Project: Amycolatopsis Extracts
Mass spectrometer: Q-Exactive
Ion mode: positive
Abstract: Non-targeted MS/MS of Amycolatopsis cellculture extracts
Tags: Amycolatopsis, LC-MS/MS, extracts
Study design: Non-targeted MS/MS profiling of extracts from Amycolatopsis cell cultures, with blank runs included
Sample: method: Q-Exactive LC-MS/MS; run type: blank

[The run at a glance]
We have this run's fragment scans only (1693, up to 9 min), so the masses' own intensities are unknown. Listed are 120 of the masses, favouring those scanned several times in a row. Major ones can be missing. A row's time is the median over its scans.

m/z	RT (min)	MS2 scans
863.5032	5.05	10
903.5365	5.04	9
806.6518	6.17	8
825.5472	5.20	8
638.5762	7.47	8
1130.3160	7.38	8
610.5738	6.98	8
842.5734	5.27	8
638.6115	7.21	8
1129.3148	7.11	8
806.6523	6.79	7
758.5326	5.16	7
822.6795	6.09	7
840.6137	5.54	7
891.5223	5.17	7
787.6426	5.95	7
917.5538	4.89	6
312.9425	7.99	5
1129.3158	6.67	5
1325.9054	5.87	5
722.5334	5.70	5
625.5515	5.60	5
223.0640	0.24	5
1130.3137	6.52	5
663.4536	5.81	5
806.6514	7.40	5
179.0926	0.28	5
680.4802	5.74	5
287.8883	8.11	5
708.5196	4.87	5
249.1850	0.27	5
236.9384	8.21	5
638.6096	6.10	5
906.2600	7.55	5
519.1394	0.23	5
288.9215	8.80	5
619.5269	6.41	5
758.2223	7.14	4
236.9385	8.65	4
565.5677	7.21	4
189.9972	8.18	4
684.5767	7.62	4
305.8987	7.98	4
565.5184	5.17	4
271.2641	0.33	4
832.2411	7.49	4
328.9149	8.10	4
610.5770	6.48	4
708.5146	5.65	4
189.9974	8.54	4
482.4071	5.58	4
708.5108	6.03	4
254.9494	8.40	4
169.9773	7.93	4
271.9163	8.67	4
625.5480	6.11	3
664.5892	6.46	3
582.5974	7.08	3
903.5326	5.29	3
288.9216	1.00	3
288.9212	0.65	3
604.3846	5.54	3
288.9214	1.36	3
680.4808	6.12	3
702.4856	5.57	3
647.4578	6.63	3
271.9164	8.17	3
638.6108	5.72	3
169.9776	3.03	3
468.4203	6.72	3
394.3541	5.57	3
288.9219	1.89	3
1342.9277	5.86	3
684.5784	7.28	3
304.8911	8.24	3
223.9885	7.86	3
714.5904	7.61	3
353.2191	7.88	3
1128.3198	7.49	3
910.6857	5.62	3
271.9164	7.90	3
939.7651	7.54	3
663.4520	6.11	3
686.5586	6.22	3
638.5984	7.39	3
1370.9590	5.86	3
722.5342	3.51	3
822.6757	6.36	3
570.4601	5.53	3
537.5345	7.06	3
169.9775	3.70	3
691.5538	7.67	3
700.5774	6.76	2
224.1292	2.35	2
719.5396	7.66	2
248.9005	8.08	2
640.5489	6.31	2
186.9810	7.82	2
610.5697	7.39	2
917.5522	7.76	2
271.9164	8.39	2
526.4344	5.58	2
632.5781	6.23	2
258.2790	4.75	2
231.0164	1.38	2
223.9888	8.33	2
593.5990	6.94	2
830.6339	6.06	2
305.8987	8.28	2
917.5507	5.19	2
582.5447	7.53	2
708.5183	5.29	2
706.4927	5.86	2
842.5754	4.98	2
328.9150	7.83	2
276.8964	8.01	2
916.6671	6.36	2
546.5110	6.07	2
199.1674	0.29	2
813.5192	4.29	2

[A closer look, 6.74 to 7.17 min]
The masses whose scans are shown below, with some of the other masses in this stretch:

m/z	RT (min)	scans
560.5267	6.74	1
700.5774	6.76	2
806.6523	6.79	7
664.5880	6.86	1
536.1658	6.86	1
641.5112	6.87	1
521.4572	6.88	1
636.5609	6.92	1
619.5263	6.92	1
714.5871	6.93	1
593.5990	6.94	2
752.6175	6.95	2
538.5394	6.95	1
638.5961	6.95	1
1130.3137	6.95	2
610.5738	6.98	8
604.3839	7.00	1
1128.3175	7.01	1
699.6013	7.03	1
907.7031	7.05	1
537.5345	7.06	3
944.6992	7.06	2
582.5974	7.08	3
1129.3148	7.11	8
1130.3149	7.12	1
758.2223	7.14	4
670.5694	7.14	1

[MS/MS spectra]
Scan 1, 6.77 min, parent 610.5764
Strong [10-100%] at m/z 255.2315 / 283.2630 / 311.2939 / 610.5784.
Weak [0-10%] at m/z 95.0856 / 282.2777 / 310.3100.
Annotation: Tentative composition C38H76NO4+. Estimated probability 0.82.
Peak formulas, by exact mass:
255.2315 C16H31O2+
283.2630 C18H35O2+
311.2939 C20H39O2+
610.5784 C38H76NO4+ precursor
Ranked candidates for C38H76NO4 [M]+:
0.36 bis(2-hexadecanoyloxyethyl)-dimethylazanium, CCCCCCCCCCCCCCCC(=O)OCC[N+](C)(C)CCOC(=O)CCCCCCCCCCCCCCC
0.64 other

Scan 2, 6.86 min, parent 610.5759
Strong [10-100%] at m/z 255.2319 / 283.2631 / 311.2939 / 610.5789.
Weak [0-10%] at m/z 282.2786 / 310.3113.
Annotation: Tentative composition C38H76NO4+. Estimated probability 0.82.
Peak formulas, by exact mass:
255.2319 C16H31O2+
283.2631 C18H35O2+
310.3113 C20H40NO+
311.2939 C20H39O2+
610.5789 C38H76NO4+ precursor
Ranked candidates for C38H76NO4 [M]+:
0.36 bis(2-hexadecanoyloxyethyl)-dimethylazanium, CCCCCCCCCCCCCCCC(=O)OCC[N+](C)(C)CCOC(=O)CCCCCCCCCCCCCCC
0.64 other

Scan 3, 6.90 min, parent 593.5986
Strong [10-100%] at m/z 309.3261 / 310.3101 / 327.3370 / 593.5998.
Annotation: [M+H]+ of C38H76N2O2; probably CCCCCCCCCCCCCCCCCC(=O)NCCNC(=O)CCCCCCCCCCCCCCCCC or a near isomer. Estimated probability 0.75. Likely class: Fatty Acyls.
Peak formulas, by exact mass:
309.3261 C20H41N2+
310.3101 C20H40NO+
327.3370 C20H43N2O+
593.5998 C38H77N2O2+ precursor

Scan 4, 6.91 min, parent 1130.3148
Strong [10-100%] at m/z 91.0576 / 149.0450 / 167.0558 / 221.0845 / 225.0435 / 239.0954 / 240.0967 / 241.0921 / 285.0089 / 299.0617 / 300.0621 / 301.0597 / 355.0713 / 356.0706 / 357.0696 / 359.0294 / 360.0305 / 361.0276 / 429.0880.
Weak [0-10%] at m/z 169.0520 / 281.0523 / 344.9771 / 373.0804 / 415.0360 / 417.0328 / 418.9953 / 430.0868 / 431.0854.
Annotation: Reads as siloxane background ion. Estimated probability 0.95.

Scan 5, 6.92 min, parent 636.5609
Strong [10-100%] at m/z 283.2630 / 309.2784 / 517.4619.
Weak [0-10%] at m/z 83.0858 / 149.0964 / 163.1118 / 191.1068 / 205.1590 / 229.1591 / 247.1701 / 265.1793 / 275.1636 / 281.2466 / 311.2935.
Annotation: Tentative composition C39H74NO5+. A better scan would help confirm this. Estimated probability 0.72.
Peak formulas, by exact mass:
149.0964 C10H13O+
191.1068 C12H15O2+
247.1701 C16H23O2+
265.1793 C16H25O3+
275.1636 C17H23O3+
281.2466 C18H33O2+
283.2630 C18H35O2+
309.2784 C20H37O2+
311.2935 C20H39O2+
517.4619 C34H61O3+

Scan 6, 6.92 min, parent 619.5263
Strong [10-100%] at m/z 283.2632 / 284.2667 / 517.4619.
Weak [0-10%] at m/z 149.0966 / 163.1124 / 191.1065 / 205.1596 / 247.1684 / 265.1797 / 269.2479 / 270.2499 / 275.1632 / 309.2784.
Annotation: Tentative composition C39H71O5+. This ion alone may not settle the call. Estimated probability 0.61.
Peak formulas, by exact mass:
149.0966 C10H13O+
191.1065 C12H15O2+
247.1684 C16H23O2+
265.1797 C16H25O3+
269.2479 C17H33O2+
275.1632 C17H23O3+
283.2632 C18H35O2+
309.2784 C20H37O2+
517.4619 C34H61O3+

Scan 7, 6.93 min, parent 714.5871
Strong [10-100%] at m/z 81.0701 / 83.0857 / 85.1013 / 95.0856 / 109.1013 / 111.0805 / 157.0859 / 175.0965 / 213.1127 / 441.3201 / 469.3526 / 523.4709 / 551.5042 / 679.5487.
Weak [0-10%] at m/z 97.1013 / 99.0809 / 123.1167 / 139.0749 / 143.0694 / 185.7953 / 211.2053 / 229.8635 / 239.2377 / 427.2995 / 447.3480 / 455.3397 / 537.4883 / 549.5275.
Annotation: Tentative composition C41H80NO8+.
Peak formulas, by exact mass:
81.0701 C6H9+
83.0857 C6H11+
85.1013 C6H13+
95.0856 C7H11+
97.1013 C7H13+
99.0809 C6H11O+
109.1013 C8H13+
111.0805 C7H11O+
123.1167 C9H15+
139.0749 C8H11O2+
143.0694 C7H11O3+
157.0859 C8H13O3+
175.0965 C8H15O4+
211.2053 C14H27O+
213.1127 C11H17O4+
239.2377 C16H31O+
441.3201 C25H45O6+
455.3397 C26H47O6+
469.3526 C27H49O6+
523.4709 C33H63O4+
537.4883 C34H65O4+
549.5275 C36H69O3+
551.5042 C35H67O4+
679.5487 C41H75O7+

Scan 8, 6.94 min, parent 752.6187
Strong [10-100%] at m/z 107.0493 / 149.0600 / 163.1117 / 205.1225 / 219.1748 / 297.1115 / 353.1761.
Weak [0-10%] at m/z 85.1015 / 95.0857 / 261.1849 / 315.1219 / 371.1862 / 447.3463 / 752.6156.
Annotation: Tentative composition C48H82NO5+. Estimated probability 0.76.
Peak formulas, by exact mass:
95.0857 C7H11+
107.0493 C7H7O+
149.0600 C9H9O2+
163.1117 C11H15O+
205.1225 C13H17O2+
219.1748 C15H23O+
261.1849 C17H25O2+
297.1115 C18H17O4+
315.1219 C18H19O5+
353.1761 C22H25O4+
371.1862 C22H27O5+
752.6156 C48H82NO5+ precursor

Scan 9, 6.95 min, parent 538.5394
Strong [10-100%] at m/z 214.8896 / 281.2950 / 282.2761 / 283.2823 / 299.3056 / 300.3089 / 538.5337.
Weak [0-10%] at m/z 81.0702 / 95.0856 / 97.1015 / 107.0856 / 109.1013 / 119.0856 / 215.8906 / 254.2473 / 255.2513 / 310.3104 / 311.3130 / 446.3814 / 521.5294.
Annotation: Tentative composition C34H69N2O2+. What was isolated is the M+1 isotope of that ion.

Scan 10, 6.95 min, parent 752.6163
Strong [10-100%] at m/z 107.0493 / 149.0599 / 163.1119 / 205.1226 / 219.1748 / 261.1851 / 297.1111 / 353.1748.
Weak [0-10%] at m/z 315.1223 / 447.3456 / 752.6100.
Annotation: Tentative composition C48H82NO5+. Estimated probability 0.76.
Peak formulas, by exact mass:
107.0493 C7H7O+
149.0599 C9H9O2+
163.1119 C11H15O+
205.1226 C13H17O2+
219.1748 C15H23O+
261.1851 C17H25O2+
297.1111 C18H17O4+
315.1223 C18H19O5+
353.1748 C22H25O4+
447.3456 C28H47O4+

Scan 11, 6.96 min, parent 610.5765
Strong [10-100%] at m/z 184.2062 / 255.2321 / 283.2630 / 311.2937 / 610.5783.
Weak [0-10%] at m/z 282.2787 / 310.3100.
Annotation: Tentative composition C38H76NO4+. Estimated probability 0.82.
Peak formulas, by exact mass:
184.2062 C12H26N+
255.2321 C16H31O2+
282.2787 C18H36NO+
283.2630 C18H35O2+
311.2937 C20H39O2+
610.5783 C38H76NO4+ precursor
Ranked candidates for C38H76NO4 [M]+:
0.36 bis(2-hexadecanoyloxyethyl)-dimethylazanium, CCCCCCCCCCCCCCCC(=O)OCC[N+](C)(C)CCOC(=O)CCCCCCCCCCCCCCC
0.64 other

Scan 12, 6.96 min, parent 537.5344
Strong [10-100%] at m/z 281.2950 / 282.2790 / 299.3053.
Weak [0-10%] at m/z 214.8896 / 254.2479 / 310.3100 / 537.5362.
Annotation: Tentatively N-[2-(hexadecanoylamino)ethyl]hexadecanamide, CCCCCCCCCCCCCCCC(=O)NCCNC(=O)CCCCCCCCCCCCCCC or a related isomer (C34H68N2O2, [M+H]+). Estimated probability 0.57. Likely class: Fatty Acyls.
Peak formulas, by exact mass:
254.2479 C16H32NO+
281.2950 C18H37N2+
282.2790 C18H36NO+
299.3053 C18H39N2O+
310.3100 C20H40NO+
537.5362 C34H69N2O2+ precursor

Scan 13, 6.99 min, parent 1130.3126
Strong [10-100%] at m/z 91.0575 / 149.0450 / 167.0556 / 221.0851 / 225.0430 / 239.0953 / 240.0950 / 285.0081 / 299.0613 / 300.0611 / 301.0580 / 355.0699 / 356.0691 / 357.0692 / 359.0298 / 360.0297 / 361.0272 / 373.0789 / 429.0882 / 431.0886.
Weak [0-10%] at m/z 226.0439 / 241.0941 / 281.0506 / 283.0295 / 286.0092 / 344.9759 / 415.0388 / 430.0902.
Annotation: Reads as siloxane background ion. Estimated probability 0.95.

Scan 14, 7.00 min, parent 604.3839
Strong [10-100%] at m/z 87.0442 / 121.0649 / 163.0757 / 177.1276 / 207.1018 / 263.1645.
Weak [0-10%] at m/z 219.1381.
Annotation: [M+NH4]+ of C34H50O8, probably Cc1cc(CCC(=O)OCCOCCOCCOC(=O)CCc2cc(C)c(O)c(C(C)(C)C)c2)cc(C(C)(C)C)c1O. Estimated probability 0.85. Likely class: Benzene and substituted derivatives.
Peak formulas, by exact mass:
87.0442 C4H7O2+
121.0649 C8H9O+
163.0757 C10H11O2+
177.1276 C12H17O+ (*Cc1cc(C)c(O)c(C(C)(C)C)c1)
207.1018 C12H15O3+
263.1645 C16H23O3+ (*CCOC(=O)CCc1cc(C)c(O)c(C(C)(C)C)c1)
Ranked candidates for C34H50O8 [M+NH4]+:
0.85 Cc1cc(CCC(=O)OCCOCCOCCOC(=O)CCc2cc(C)c(O)c(C(C)(C)C)c2)cc(C(C)(C)C)c1O
0.15 other

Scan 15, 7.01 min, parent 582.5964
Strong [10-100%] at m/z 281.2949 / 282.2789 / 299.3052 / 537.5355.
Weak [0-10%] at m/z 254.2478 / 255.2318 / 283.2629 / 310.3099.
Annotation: Tentatively N-[2-(hexadecanoylamino)ethyl]octadecanamide, CCCCCCCCCCCCCCCCCC(=O)NCCNC(=O)CCCCCCCCCCCCCCC or a related isomer (C36H72N2O2, [M+NH4]+). Estimated probability 0.64.
Peak formulas, by exact mass:
254.2478 C16H32NO+
255.2318 C16H31O2+
281.2949 C18H37N2+
282.2789 C18H36NO+
283.2629 C18H35O2+
299.3052 C18H39N2O+
310.3099 C20H40NO+
537.5355 C34H69N2O2+

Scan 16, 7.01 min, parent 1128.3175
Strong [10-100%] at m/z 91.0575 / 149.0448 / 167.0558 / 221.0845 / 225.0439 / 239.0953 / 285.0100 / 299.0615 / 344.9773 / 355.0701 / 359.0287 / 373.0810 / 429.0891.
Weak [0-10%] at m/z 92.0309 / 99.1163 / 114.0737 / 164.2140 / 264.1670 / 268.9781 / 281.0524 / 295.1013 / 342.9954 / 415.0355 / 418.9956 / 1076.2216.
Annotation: Reads as siloxane background ion. Estimated probability 0.95.

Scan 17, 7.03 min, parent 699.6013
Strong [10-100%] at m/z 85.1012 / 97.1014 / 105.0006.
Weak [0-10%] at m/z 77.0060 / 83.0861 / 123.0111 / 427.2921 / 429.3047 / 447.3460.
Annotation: Tentative composition C42H83O5S+. Estimated probability 0.58.
Peak formulas, by exact mass:
77.0060 C2H5OS+
83.0861 C6H11+
85.1012 C6H13+
97.1014 C7H13+
105.0006 C3H5O2S+
123.0111 C3H7O3S+
429.3047 C24H45O4S+
447.3460 C25H51O4S+
Ranked candidates for C42H82O5S [M+H]+:
0.23 octadecyl 3-(3-octadecoxy-3-oxopropyl)sulfinylpropanoate, CCCCCCCCCCCCCCCCCCOC(=O)CCS(=O)CCC(=O)OCCCCCCCCCCCCCCCCCC
0.03 CC(C)CCCCCCCCCCCCCCCOC(=O)CC[S+]([O-])CCC(=O)OCCCCCCCCCCCCCCCC(C)C (in silico)
0.74 other

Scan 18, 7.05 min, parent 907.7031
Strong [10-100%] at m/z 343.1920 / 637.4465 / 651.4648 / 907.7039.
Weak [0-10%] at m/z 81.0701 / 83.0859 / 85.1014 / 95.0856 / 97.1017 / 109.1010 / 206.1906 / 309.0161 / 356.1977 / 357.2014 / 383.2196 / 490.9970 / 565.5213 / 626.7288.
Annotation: Low-mass fragments fit 97.1017 C7H13+, 85.1014 C6H13+, 83.0859 C6H11+. Formula: undetermined. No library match.

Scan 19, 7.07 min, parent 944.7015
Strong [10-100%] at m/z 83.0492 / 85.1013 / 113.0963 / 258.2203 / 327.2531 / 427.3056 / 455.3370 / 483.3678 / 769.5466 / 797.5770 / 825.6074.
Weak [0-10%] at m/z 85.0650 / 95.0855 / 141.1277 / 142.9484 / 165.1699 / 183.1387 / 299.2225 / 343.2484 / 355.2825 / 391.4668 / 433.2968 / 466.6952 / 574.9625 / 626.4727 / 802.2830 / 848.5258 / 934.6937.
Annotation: Tentative composition C52H98NO13+. Estimated probability 0.61.
Peak formulas, by exact mass:
83.0492 C5H7O+
85.0650 C5H9O+
85.1013 C6H13+
95.0855 C7H11+
113.0963 C7H13O+
141.1277 C9H17O+
183.1387 C11H19O2+
258.2203 C18H28N+
327.2531 C19H35O4+
355.2825 C21H39O4+
427.3056 C24H43O6+
455.3370 C26H47O6+
769.5466 C43H77O11+
797.5770 C45H81O11+
825.6074 C47H85O11+

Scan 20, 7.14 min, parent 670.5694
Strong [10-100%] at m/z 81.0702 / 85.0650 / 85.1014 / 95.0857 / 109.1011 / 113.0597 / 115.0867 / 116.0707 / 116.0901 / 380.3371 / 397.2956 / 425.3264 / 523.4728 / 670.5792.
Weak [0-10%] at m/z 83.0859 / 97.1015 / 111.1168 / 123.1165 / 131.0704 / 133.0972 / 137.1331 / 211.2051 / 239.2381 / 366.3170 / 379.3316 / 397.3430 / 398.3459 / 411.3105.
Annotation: Tentative composition C39H76NO7+. Estimated probability 0.81. Likely class: Glycerolipids. A better scan would help confirm this.
Peak formulas, by exact mass:
81.0702 C6H9+
83.0859 C6H11+
85.0650 C5H9O+
85.1014 C6H13+
95.0857 C7H11+
97.1015 C7H13+
109.1011 C8H13+
113.0597 C6H9O2+
123.1165 C9H15+
131.0704 C6H11O3+
137.1331 C10H17+
211.2051 C14H27O+
397.2956 C23H41O5+
411.3105 C24H43O5+
425.3264 C25H45O5+
523.4728 C33H63O4+

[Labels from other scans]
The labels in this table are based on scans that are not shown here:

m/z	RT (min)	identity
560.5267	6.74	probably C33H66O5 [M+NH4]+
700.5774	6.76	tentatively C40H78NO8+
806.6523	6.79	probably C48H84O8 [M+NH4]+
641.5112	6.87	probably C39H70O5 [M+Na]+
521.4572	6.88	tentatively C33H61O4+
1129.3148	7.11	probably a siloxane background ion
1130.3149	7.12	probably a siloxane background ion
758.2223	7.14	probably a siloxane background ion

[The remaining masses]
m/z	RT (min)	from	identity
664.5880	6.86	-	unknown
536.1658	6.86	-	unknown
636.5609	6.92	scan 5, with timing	probably [M+NH4]+ of the molecule that gives 641.5112 (C39H70O5)
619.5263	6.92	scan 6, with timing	probably [M+H]+ of the molecule that gives 641.5112 (C39H70O5)
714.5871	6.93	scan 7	tentatively C41H80NO8+
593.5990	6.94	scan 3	likely CCCCCCCCCCCCCCCCCC(=O)NCCNC(=O)CCCCCCCCCCCCCCCCC or an isomer, C38H76N2O2 [M+H]+, usually a lab contaminant
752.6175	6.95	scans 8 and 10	tentatively C48H82NO5+
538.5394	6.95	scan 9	perhaps an isotope peak of C34H69N2O2+
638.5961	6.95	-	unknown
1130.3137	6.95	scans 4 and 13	probably a siloxane background ion
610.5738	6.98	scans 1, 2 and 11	tentatively C38H76NO4+
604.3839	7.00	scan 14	likely Cc1cc(CCC(=O)OCCOCCOCCOC(=O)CCc2cc(C)c(O)c(C(C)(C)C)c2)cc(C(C)(C)C)c1O, C34H50O8 [M+NH4]+, usually a lab contaminant
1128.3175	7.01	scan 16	probably a siloxane background ion
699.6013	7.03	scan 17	tentatively C42H83O5S+
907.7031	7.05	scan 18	unknown
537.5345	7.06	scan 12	tentatively N-[2-(hexadecanoylamino)ethyl]hexadecanamide or an isomer, C34H68N2O2 [M+H]+, usually a lab contaminant
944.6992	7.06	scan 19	tentatively C52H98NO13+
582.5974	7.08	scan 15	tentatively N-[2-(hexadecanoylamino)ethyl]octadecanamide or an isomer, C36H72N2O2 [M+NH4]+, usually a lab contaminant
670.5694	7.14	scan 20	tentatively C39H76NO7+

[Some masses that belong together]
- At 6.87 min, 3 masses probably come from one molecule, C39H70O5: 641.5112 [M+Na]+, 619.5263 [M+H]+ and 636.5609 [M+NH4]+.